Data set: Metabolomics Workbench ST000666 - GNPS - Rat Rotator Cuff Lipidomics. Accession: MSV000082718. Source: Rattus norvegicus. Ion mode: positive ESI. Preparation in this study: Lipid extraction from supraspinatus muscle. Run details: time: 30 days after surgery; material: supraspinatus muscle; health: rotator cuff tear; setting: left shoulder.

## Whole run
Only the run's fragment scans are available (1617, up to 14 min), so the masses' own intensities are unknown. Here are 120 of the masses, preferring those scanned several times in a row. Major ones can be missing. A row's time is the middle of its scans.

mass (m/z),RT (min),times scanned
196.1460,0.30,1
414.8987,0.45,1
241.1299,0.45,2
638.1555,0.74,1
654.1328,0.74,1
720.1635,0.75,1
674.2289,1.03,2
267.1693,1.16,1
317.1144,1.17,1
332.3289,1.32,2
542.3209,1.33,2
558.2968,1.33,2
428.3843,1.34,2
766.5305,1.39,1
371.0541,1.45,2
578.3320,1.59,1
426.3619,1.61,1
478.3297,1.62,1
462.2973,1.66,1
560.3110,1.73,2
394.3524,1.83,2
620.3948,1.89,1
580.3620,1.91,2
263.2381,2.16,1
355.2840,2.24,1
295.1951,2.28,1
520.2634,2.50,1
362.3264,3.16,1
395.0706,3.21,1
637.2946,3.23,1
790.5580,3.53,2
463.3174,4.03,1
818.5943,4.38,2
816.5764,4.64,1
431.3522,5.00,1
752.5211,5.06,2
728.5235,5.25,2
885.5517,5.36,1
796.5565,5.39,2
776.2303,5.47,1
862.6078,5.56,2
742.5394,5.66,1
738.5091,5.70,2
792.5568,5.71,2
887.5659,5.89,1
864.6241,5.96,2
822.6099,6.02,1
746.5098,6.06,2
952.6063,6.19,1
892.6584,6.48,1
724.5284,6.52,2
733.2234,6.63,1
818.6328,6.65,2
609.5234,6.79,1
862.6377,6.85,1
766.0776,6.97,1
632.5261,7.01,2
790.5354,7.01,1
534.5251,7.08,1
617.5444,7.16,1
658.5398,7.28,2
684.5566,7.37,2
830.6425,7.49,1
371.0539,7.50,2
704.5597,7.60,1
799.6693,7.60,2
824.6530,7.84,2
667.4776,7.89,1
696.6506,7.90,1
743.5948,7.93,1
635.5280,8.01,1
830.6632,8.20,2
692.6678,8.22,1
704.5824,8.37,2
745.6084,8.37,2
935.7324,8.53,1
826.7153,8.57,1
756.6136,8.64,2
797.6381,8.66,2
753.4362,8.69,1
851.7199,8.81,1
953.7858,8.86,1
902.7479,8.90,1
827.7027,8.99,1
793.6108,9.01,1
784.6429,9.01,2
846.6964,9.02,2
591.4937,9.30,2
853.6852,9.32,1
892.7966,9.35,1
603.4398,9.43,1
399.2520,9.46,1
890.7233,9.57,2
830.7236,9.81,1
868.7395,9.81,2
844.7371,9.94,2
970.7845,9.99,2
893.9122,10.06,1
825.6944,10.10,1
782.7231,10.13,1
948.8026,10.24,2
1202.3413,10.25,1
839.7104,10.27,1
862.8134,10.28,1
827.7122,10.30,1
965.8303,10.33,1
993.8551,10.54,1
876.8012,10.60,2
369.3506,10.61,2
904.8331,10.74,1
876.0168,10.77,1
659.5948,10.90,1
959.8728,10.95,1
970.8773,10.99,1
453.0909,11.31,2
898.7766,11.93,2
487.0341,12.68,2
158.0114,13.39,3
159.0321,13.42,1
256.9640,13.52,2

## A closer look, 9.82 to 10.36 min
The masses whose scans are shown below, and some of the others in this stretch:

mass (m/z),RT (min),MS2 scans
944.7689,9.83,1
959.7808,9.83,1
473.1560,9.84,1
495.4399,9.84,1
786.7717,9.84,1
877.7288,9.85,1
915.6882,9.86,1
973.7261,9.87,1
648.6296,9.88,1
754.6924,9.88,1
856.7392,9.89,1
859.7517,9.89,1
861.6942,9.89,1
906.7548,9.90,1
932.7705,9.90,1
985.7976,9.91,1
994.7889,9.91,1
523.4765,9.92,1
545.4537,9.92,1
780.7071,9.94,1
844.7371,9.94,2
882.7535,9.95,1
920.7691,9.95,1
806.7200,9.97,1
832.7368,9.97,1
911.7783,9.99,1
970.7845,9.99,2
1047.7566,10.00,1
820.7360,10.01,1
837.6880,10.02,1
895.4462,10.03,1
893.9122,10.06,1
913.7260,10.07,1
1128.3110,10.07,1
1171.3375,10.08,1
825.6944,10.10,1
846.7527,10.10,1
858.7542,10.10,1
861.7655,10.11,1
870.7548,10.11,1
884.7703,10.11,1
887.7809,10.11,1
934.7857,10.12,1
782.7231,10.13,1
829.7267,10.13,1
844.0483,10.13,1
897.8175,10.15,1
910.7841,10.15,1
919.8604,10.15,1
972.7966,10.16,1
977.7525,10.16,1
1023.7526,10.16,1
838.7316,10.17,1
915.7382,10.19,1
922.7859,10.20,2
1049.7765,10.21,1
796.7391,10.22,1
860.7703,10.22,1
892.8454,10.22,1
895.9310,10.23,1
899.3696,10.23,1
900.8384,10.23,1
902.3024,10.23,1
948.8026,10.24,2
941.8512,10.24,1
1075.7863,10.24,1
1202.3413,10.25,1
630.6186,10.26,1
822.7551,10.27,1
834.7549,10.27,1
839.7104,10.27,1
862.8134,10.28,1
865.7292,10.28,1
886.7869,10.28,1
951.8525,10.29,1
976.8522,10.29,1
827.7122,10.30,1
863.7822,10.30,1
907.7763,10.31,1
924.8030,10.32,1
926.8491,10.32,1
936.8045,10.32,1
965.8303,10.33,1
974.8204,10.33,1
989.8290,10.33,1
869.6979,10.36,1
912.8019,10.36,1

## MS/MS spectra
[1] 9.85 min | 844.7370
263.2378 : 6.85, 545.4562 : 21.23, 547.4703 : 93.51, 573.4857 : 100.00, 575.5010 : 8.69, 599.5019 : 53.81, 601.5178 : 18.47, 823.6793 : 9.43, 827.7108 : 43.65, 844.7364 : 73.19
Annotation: [M+NH4]+ of TG 50:4, C53H94O6 (rule-based lipid annotation).
Assigned peaks:
263.2378: C18H31O+
545.4562: C35H61O4+
547.4703: C35H63O4+
573.4857: C37H65O4+
575.5010: C37H67O4+
599.5019: C39H67O4+
601.5178: C39H69O4+
827.7108: C53H95O6+ (loss of NH3)
844.7364: C53H98NO6+ precursor

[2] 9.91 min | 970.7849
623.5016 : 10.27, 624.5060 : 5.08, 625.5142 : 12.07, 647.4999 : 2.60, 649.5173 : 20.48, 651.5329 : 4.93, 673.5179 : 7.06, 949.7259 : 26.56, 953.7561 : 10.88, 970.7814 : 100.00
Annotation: Level 3: TG 60:11 | C63H100O6 | [M+NH4]+. Sum composition; the individual chains are not resolved.
Assigned peaks:
623.5016: C41H67O4+
647.4999: C43H67O4+
649.5173: C43H69O4+
651.5329: C43H71O4+
673.5179: C45H69O4+
953.7561: C63H101O6+ (loss of NH3)
970.7814: C63H104NO6+ precursor

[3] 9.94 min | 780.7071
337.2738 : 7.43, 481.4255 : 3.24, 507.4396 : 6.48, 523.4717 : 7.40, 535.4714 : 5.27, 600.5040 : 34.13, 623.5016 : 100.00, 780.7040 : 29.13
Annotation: Ion formula probably C48H94NO6+. Much of the strong signal is not assigned to this ion.

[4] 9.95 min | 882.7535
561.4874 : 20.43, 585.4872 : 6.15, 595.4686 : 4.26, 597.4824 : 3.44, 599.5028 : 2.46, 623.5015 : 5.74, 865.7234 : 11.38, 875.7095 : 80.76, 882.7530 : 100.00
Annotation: Level 3: TG 53:6 | C56H96O6 | [M+NH4]+.
Assigned peaks:
561.4874: C36H65O4+
585.4872: C38H65O4+
623.5015: C41H67O4+
865.7234: C56H97O6+ (loss of NH3)
882.7530: C56H100NO6+ precursor

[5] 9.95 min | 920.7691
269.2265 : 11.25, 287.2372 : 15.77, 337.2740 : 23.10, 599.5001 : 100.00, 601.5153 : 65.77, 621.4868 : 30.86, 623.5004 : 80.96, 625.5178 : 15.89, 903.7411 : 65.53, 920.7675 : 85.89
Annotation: [M+NH4]+ of TG 56:8, C59H98O6 (rule-based lipid annotation). Only the total of carbons and double bonds is known.
Assigned peaks:
269.2265: C20H29+
287.2372: C20H31O+
337.2740: C21H37O3+
599.5001: C39H67O4+
621.4868: C41H65O4+
623.5004: C41H67O4+
625.5178: C41H69O4+
903.7411: C59H99O6+ (loss of NH3)
920.7675: C59H102NO6+ precursor

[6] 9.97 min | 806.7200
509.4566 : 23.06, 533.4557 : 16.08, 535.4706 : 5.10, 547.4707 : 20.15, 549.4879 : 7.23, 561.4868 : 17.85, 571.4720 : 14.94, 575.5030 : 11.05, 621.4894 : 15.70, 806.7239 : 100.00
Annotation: Level 3: TG 47:2 | C50H92O6 | [M+NH4]+. Sum composition; the individual chains are not resolved.
Assigned peaks:
509.4566: C32H61O4+
533.4557: C34H61O4+
535.4706: C34H63O4+
547.4707: C35H63O4+
549.4879: C35H65O4+
561.4868: C36H65O4+
575.5030: C37H67O4+
806.7239: C50H96NO6+ precursor

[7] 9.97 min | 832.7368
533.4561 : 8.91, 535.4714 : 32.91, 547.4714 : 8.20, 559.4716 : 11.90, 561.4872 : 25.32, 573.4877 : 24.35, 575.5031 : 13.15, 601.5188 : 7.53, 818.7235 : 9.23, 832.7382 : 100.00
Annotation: The ion is C52H98NO6+. Confidence 1.00.
Assigned peaks:
533.4561: C34H61O4+
535.4714: C34H63O4+
547.4714: C35H63O4+
559.4716: C36H63O4+
561.4872: C36H65O4+
573.4877: C37H65O4+
575.5031: C37H67O4+
601.5188: C39H69O4+
818.7235: C51H96NO6+ (loss of CH2)
832.7382: C52H98NO6+ precursor

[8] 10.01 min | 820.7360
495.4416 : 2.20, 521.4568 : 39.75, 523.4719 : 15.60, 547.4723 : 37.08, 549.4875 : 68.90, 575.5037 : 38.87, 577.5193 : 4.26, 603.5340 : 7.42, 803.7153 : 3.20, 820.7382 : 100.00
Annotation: [M+NH4]+ of TG 48:2, C51H94O6 (rule-based lipid annotation). Only the total of carbons and double bonds is known.
Assigned peaks:
521.4568: C33H61O4+
523.4719: C33H63O4+
547.4723: C35H63O4+
549.4875: C35H65O4+
575.5037: C37H67O4+
577.5193: C37H69O4+
603.5340: C39H71O4+
803.7153: C51H95O6+ (loss of NH3)
820.7382: C51H98NO6+ precursor

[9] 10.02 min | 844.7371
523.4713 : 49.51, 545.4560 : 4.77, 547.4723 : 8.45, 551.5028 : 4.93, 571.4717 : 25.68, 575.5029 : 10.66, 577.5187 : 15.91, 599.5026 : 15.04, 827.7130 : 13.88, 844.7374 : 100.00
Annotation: triacylglycerol; TG 50:4; C53H94O6; [M+NH4]+. Sum composition; the individual chains are not resolved.
Assigned peaks:
523.4713: C33H63O4+
545.4560: C35H61O4+
547.4723: C35H63O4+
551.5028: C35H67O4+
571.4717: C37H63O4+
575.5029: C37H67O4+
577.5187: C37H69O4+
599.5026: C39H67O4+
827.7130: C53H95O6+ (loss of NH3)
844.7374: C53H98NO6+ precursor

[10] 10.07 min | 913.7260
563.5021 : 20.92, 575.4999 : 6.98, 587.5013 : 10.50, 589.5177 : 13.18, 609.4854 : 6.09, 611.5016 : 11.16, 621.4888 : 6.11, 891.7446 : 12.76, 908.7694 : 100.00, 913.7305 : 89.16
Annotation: Ion formula probably C58H98NaO6+.

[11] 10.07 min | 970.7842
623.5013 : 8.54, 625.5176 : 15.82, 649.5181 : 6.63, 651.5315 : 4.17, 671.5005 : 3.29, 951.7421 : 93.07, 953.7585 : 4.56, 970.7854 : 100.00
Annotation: The ion is C63H104NO6+.

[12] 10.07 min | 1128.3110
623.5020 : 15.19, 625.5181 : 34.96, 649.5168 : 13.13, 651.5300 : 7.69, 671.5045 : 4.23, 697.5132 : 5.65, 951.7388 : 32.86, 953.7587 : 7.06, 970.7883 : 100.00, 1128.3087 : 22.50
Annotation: Reads as siloxane background ion. This scan alone may not settle the call. Confidence 0.93.

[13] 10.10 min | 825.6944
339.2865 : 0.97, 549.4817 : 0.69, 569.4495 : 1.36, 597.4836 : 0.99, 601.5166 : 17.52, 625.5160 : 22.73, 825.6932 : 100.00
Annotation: Ion formula probably C51H94NaO6+.
Assigned peaks:
339.2865: C19H40NaO3+
597.4836: C37H66NaO4+
625.5160: C39H70NaO4+
825.6932: C51H94NaO6+ precursor

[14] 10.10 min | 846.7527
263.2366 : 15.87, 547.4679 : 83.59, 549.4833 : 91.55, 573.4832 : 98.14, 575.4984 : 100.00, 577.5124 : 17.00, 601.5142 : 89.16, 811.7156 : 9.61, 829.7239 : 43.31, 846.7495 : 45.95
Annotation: Lipid: TG 50:3 (C53H96O6, [M+NH4]+).
Assigned peaks:
263.2366: C18H31O+
811.7156: C53H95O5+ (loss of H2O + NH3)
829.7239: C53H97O6+ (loss of NH3)
846.7495: C53H100NO6+ precursor

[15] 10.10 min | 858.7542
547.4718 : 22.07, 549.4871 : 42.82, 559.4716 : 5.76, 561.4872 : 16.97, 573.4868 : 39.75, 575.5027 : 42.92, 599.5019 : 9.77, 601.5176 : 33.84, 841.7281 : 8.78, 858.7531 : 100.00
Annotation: Lipid: TG 51:4 (C54H96O6, [M+NH4]+).
Assigned peaks:
547.4718: C35H63O4+
549.4871: C35H65O4+
559.4716: C36H63O4+
561.4872: C36H65O4+
573.4868: C37H65O4+
575.5027: C37H67O4+
599.5019: C39H67O4+
601.5176: C39H69O4+
841.7281: C54H97O6+ (loss of NH3)
858.7531: C54H100NO6+ precursor

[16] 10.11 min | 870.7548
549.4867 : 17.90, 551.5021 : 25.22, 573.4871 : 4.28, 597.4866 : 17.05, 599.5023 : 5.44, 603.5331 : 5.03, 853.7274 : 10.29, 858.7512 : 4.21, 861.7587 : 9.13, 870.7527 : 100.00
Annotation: Lipid: TG 52:5 (C55H96O6, [M+NH4]+).
Assigned peaks:
549.4867: C35H65O4+
551.5021: C35H67O4+
573.4871: C37H65O4+
597.4866: C39H65O4+
599.5023: C39H67O4+
603.5331: C39H71O4+
853.7274: C55H97O6+ (loss of NH3)
870.7527: C55H100NO6+ precursor

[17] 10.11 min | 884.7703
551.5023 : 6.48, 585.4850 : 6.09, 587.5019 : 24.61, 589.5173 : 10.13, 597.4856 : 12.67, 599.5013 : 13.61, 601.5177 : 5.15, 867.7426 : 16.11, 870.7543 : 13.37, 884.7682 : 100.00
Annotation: The ion is C56H102NO6+. Confidence 0.98. Class: Glycerolipids.
Assigned peaks:
551.5023: C35H67O4+
585.4850: C38H65O4+
587.5019: C38H67O4+
589.5173: C38H69O4+
597.4856: C39H65O4+
599.5013: C39H67O4+
601.5177: C39H69O4+
867.7426: C56H99O6+ (loss of NH3)
870.7543: C55H100NO6+ (loss of CH2)
884.7682: C56H102NO6+ precursor

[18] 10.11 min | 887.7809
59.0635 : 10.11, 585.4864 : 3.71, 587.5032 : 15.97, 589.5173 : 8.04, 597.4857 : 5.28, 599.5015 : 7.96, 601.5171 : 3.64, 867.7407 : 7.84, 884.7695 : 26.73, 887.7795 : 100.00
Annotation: The ion is C55H103N2O6+. Another ion of the same compound would help confirm this.

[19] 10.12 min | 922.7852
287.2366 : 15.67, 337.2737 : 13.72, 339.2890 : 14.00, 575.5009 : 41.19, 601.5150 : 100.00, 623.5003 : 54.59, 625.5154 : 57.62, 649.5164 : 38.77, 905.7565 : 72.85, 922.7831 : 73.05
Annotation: triacylglycerol; TG 56:7; C59H100O6; [M+NH4]+.
Assigned peaks:
287.2366: C20H31O+
337.2737: C21H37O3+
339.2890: C21H39O3+
575.5009: C37H67O4+
623.5003: C41H67O4+
649.5164: C43H69O4+
905.7565: C59H101O6+ (loss of NH3)
922.7831: C59H104NO6+ precursor

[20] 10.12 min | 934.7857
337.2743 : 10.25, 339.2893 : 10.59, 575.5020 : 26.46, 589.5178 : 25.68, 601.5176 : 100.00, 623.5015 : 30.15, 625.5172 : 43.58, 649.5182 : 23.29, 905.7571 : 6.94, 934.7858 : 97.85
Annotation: triacylglycerol; TG 57:8; C60H100O6; [M+NH4]+.
Assigned peaks:
337.2743: C21H37O3+
339.2893: C21H39O3+
575.5020: C37H67O4+
589.5178: C38H69O4+
601.5176: C39H69O4+
623.5015: C41H67O4+
625.5172: C41H69O4+
649.5182: C43H69O4+
905.7571: C59H101O6+ (loss of CH3N)
934.7858: C60H104NO6+ precursor

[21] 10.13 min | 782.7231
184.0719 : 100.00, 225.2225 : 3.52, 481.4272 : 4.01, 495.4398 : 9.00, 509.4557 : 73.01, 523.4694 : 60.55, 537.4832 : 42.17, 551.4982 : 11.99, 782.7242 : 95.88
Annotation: Lipid: TG 45:0 (C48H92O6, [M+NH4]+).
Assigned peaks:
481.4272: C30H57O4+
495.4398: C31H59O4+
509.4557: C32H61O4+
523.4694: C33H63O4+
782.7242: C48H96NO6+ precursor

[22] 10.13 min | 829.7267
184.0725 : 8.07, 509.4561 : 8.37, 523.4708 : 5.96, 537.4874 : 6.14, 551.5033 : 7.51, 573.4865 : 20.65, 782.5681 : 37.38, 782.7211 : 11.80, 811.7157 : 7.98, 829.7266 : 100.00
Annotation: Appears at about the same time as scan 14, and together they fit one molecule, C53H96O6, as [M+NH4]+ there and [M+H]+ here. That would make the ion C53H97O6+.
Assigned peaks:
509.4561: C32H61O4+
523.4708: C33H63O4+
537.4874: C34H65O4+
551.5033: C35H67O4+
573.4865: C37H65O4+
811.7157: C53H95O5+ (loss of H2O)
829.7266: C53H97O6+ precursor

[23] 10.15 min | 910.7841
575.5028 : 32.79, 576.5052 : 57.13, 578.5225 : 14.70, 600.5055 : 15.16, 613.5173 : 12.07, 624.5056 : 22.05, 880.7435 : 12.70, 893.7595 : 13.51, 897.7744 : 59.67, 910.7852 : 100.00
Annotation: The ion is C58H104NO6+. Confidence 0.97.
Assigned peaks:
575.5028: C37H67O4+
613.5173: C40H69O4+
880.7435: C56H98NO6+ (loss of C2H6)
893.7595: C58H101O6+ (loss of NH3)
897.7744: C57H103NO6+•
910.7852: C58H104NO6+ precursor

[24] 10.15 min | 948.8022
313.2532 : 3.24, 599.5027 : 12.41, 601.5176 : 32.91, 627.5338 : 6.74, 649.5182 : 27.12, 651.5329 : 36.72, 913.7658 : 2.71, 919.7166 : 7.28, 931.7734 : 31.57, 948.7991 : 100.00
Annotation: triacylglycerol; TG 58:8; C61H102O6; [M+NH4]+. Sum composition; the individual chains are not resolved.
Assigned peaks:
313.2532: C22H33O+
599.5027: C39H67O4+
601.5176: C39H69O4+
627.5338: C41H71O4+
649.5182: C43H69O4+
651.5329: C43H71O4+
913.7658: C61H101O5+ (loss of H2O + NH3)
931.7734: C61H103O6+ (loss of NH3)
948.7991: C61H106NO6+ precursor

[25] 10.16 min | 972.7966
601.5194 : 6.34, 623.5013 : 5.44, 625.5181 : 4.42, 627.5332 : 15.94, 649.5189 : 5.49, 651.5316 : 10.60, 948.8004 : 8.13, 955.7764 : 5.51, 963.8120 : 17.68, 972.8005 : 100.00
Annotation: The ion is C63H106NO6+. Confidence 0.95.
Assigned peaks:
601.5194: C39H69O4+
623.5013: C41H67O4+
625.5181: C41H69O4+
627.5332: C41H71O4+
649.5189: C43H69O4+
651.5316: C43H71O4+
955.7764: C63H103O6+ (loss of NH3)
972.8005: C63H106NO6+ precursor

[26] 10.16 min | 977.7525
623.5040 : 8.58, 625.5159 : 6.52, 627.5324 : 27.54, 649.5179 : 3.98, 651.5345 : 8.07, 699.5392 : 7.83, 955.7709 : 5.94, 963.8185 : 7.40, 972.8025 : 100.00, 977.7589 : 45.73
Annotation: Ion formula probably C63H102NaO6+. Much of the strong signal is not assigned to this ion.

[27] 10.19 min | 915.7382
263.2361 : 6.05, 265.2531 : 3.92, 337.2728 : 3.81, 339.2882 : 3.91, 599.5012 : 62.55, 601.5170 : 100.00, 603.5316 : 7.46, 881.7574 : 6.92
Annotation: Ion formula probably C58H100NaO6+.

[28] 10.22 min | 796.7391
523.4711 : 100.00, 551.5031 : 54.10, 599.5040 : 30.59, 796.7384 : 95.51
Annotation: Lipid: TG 46:0 (C49H94O6, [M+NH4]+).
Assigned peaks:
523.4711: C33H63O4+
551.5031: C35H67O4+
796.7384: C49H98NO6+ precursor

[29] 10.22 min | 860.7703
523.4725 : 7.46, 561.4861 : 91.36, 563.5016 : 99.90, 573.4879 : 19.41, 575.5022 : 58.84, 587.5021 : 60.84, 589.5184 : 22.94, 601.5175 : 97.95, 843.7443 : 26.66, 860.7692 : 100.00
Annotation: triacylglycerol; TG 51:3; C54H98O6; [M+NH4]+.
Assigned peaks:
523.4725: C33H63O4+
561.4861: C36H65O4+
563.5016: C36H67O4+
573.4879: C37H65O4+
575.5022: C37H67O4+
587.5021: C38H67O4+
589.5184: C38H69O4+
601.5175: C39H69O4+
843.7443: C54H99O6+ (loss of NH3)
860.7692: C54H102NO6+ precursor

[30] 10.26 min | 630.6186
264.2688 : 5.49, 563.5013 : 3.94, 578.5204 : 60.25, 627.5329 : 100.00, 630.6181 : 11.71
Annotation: Ion formula probably C42H80NO2+. Much of the strong signal is not assigned to this ion.

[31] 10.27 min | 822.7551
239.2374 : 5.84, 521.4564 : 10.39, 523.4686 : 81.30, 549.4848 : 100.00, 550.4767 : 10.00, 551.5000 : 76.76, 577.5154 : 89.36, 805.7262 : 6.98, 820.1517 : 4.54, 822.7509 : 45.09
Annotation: Lipid: TG 48:1 (C51H96O6, [M+NH4]+).
Assigned peaks:
239.2374: C16H31O+
521.4564: C33H61O4+
549.4848: C35H65O4+
805.7262: C51H97O6+ (loss of NH3)
822.7509: C51H100NO6+ precursor

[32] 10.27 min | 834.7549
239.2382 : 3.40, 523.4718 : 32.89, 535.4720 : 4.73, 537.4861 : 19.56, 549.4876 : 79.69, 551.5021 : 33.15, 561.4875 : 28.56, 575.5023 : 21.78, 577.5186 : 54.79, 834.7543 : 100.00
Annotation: Lipid: TG 49:2 (C52H96O6, [M+NH4]+). Only the total of carbons and double bonds is known.
Assigned peaks:
239.2382: C16H31O+
523.4718: C33H63O4+
535.4720: C34H63O4+
537.4861: C34H65O4+
549.4876: C35H65O4+
551.5021: C35H67O4+
561.4875: C36H65O4+
575.5023: C37H67O4+
577.5186: C37H69O4+
834.7543: C52H100NO6+ precursor

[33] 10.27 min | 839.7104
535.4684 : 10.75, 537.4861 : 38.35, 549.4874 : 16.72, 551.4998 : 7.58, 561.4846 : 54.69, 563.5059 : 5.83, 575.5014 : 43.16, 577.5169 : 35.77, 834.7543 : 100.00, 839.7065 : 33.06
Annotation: Elutes with scan 32, and together they fit one molecule, C52H96O6, as [M+NH4]+ there and [M+Na]+ here. The ion is then C52H96NaO6+.
Assigned peaks:
535.4684: C32H64NaO4+
551.4998: C33H68NaO4+
563.5059: C36H67O4+
839.7065: C52H96NaO6+ precursor

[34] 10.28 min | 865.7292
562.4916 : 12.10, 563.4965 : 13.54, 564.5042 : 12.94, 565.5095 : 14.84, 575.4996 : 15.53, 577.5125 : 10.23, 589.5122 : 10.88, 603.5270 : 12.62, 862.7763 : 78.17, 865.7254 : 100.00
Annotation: Comes out with scan 29, and together they fit one molecule, C54H98O6, as [M+NH4]+ there and [M+Na]+ here. So this ion is probably C54H98NaO6+.

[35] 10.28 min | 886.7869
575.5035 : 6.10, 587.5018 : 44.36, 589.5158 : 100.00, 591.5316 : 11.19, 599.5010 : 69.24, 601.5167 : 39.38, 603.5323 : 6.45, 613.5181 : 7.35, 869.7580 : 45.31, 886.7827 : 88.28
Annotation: [M+NH4]+ of TG 53:4, C56H100O6 (rule-based lipid annotation).
Assigned peaks:
575.5035: C37H67O4+
587.5018: C38H67O4+
589.5158: C38H69O4+
591.5316: C38H71O4+
599.5010: C39H67O4+
601.5167: C39H69O4+
603.5323: C39H71O4+
613.5181: C40H69O4+
869.7580: C56H101O6+ (loss of NH3)
886.7827: C56H104NO6+ precursor

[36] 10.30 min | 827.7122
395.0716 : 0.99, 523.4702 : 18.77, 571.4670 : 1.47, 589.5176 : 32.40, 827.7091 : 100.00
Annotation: Elutes with scan 31, and the two masses fit one molecule, C51H96O6, as [M+NH4]+ there and [M+Na]+ here. That would make the ion C51H96NaO6+.
Assigned peaks:
571.4670: C35H64NaO4+
827.7091: C51H96NaO6+ precursor

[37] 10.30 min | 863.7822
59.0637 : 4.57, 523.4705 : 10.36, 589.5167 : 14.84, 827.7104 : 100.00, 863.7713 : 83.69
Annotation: Ion formula probably C53H103N2O6+. Another ion of the same compound would help confirm this.

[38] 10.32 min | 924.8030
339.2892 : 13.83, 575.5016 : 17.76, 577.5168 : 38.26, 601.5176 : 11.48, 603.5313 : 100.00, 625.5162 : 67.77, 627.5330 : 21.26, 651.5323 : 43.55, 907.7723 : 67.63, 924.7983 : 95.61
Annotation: Level 3: TG 56:6 | C59H102O6 | [M+NH4]+.
Assigned peaks:
339.2892: C21H39O3+
575.5016: C37H67O4+
577.5168: C37H69O4+
601.5176: C39H69O4+
603.5313: C39H71O4+
625.5162: C41H69O4+
627.5330: C41H71O4+
651.5323: C43H71O4+
907.7723: C59H103O6+ (loss of NH3)
924.7983: C59H106NO6+ precursor

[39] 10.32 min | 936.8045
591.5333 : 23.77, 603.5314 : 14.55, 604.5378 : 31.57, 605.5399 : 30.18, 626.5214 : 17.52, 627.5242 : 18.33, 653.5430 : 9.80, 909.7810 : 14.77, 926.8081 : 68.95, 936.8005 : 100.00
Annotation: Ion formula probably C60H106NO6+.

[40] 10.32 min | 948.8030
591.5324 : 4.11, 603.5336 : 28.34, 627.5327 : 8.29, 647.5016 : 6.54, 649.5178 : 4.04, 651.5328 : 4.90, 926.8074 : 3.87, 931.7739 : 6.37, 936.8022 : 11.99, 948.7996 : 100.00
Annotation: The ion is C61H106NO6+. Confidence 0.96. Class: Glycerolipids.
Assigned peaks:
591.5324: C38H71O4+
603.5336: C39H71O4+
627.5327: C41H71O4+
647.5016: C43H67O4+
649.5178: C43H69O4+
651.5328: C43H71O4+
931.7739: C61H103O6+ (loss of NH3)
948.7996: C61H106NO6+ precursor

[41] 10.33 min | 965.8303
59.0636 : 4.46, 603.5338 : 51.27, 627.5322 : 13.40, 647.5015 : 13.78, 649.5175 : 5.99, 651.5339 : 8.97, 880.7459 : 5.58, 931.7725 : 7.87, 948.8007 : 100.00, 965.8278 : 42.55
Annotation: Ion formula probably C61H109N2O6+. Confidence 0.56.
Assigned peaks:
647.5015: C38H67N2O6+
948.8007: C61H106NO6+ (loss of NH3)
965.8278: C61H109N2O6+ precursor

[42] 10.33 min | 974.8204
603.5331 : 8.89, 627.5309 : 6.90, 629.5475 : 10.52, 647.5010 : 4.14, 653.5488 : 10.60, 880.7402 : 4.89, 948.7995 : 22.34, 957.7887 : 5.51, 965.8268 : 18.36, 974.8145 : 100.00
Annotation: The ion is C63H108NO6+. Confidence 0.94.
Assigned peaks:
603.5331: C39H71O4+
629.5475: C41H73O4+
647.5010: C43H67O4+
653.5488: C43H73O4+
880.7402: C56H98NO6+ (loss of C7H10)
948.7995: C61H106NO6+ (loss of C2H2)
957.7887: C63H105O6+ (loss of NH3)
974.8145: C63H108NO6+ precursor

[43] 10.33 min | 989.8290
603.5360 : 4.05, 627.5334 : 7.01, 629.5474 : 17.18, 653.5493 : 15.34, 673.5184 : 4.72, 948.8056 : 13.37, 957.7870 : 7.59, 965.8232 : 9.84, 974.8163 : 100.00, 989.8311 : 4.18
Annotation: The ion is C63H109N2O6+. Another ion of the same compound would help confirm this.

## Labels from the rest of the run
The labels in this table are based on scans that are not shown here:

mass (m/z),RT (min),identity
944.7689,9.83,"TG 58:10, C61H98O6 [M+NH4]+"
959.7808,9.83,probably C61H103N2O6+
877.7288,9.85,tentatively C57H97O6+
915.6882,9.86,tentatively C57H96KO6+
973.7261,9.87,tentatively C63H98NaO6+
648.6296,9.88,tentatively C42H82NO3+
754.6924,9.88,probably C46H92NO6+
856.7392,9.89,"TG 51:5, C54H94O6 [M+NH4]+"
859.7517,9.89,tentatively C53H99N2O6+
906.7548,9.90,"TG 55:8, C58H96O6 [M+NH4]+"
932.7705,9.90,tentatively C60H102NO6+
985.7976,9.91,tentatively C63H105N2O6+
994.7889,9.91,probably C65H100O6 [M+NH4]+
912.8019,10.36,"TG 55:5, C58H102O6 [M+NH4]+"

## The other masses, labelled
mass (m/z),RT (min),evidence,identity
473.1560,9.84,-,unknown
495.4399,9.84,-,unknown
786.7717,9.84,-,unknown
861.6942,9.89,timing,probably [M+Na]+ of the molecule that gives 856.7392 (TG 51:5)
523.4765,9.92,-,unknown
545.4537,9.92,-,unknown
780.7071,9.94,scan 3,tentatively C48H94NO6+ (the spectrum may be mixed)
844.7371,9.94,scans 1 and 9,"TG 50:4, C53H94O6 [M+NH4]+"
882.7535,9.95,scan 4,"TG 53:6, C56H96O6 [M+NH4]+"
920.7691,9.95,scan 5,"TG 56:8, C59H98O6 [M+NH4]+"
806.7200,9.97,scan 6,"TG 47:2, C50H92O6 [M+NH4]+"
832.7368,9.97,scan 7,C52H98NO6+
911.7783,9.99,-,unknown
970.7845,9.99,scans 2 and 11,"TG 60:11, C63H100O6 [M+NH4]+"
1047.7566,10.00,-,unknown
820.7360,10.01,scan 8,"TG 48:2, C51H94O6 [M+NH4]+"
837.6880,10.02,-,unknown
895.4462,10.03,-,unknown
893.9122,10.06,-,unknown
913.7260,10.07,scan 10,tentatively C58H98NaO6+
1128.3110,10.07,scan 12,probably a siloxane background ion
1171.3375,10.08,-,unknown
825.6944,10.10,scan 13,tentatively C51H94NaO6+
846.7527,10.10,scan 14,"TG 50:3, C53H96O6 [M+NH4]+"
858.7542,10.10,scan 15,"TG 51:4, C54H96O6 [M+NH4]+"
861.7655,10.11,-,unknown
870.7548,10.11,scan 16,"TG 52:5, C55H96O6 [M+NH4]+"
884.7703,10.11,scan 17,C56H102NO6+
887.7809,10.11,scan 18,probably C55H103N2O6+
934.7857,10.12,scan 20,"TG 57:8, C60H100O6 [M+NH4]+"
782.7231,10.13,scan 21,"TG 45:0, C48H92O6 [M+NH4]+"
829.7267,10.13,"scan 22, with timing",probably [M+H]+ of the molecule that gives 846.7527 (TG 50:3)
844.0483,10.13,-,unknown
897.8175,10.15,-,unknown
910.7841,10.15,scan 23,C58H104NO6+
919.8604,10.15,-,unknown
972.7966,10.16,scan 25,C63H106NO6+
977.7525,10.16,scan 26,tentatively C63H102NaO6+ (the spectrum may be mixed)
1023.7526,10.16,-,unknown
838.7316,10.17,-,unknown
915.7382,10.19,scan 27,tentatively C58H100NaO6+
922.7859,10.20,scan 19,"TG 56:7, C59H100O6 [M+NH4]+"
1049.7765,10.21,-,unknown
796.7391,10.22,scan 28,"TG 46:0, C49H94O6 [M+NH4]+"
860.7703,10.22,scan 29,"TG 51:3, C54H98O6 [M+NH4]+"
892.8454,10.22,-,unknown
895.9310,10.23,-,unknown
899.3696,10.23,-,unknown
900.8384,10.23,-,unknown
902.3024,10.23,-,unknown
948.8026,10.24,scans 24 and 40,"TG 58:8, C61H102O6 [M+NH4]+"
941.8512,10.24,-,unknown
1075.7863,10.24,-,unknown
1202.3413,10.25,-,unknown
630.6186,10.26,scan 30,tentatively C42H80NO2+ (the spectrum may be mixed)
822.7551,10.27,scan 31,"TG 48:1, C51H96O6 [M+NH4]+"
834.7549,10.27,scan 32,"TG 49:2, C52H96O6 [M+NH4]+"
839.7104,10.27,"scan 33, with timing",probably [M+Na]+ of the molecule that gives 834.7549 (TG 49:2)
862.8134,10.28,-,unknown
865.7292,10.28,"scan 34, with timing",probably [M+Na]+ of the molecule that gives 860.7703 (TG 51:3)
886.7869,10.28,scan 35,"TG 53:4, C56H100O6 [M+NH4]+"
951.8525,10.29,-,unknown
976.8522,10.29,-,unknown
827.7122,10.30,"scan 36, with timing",probably [M+Na]+ of the molecule that gives 822.7551 (TG 48:1)
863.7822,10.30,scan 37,tentatively C53H103N2O6+
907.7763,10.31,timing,probably [M+H]+ of the molecule that gives 924.8030 (TG 56:6)
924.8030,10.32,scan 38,"TG 56:6, C59H102O6 [M+NH4]+"
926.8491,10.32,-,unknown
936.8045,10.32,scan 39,tentatively C60H106NO6+
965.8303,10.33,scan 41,tentatively C61H109N2O6+
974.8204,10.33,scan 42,C63H108NO6+
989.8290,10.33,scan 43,probably C63H109N2O6+
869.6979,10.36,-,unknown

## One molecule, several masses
- At 9.89 min, 2 masses probably come from one molecule, TG 51:5 (C54H94O6): 856.7392 [M+NH4]+ and 861.6942 [M+Na]+.
- At 10.10 min, 2 masses probably come from one molecule, TG 50:3 (C53H96O6): 846.7527 [M+NH4]+ and 829.7267 [M+H]+.
- At 10.22 min, 2 masses probably come from one molecule, TG 51:3 (C54H98O6): 860.7703 [M+NH4]+ and 865.7292 [M+Na]+.
- At 10.27 min, 2 masses probably come from one molecule, TG 48:1 (C51H96O6): 822.7551 [M+NH4]+ and 827.7122 [M+Na]+.
- At 10.27 min, 2 masses probably come from one molecule, TG 49:2 (C52H96O6): 834.7549 [M+NH4]+ and 839.7104 [M+Na]+.
- At 10.32 min, 2 masses probably come from one molecule, TG 56:6 (C59H102O6): 924.8030 [M+NH4]+ and 907.7763 [M+H]+.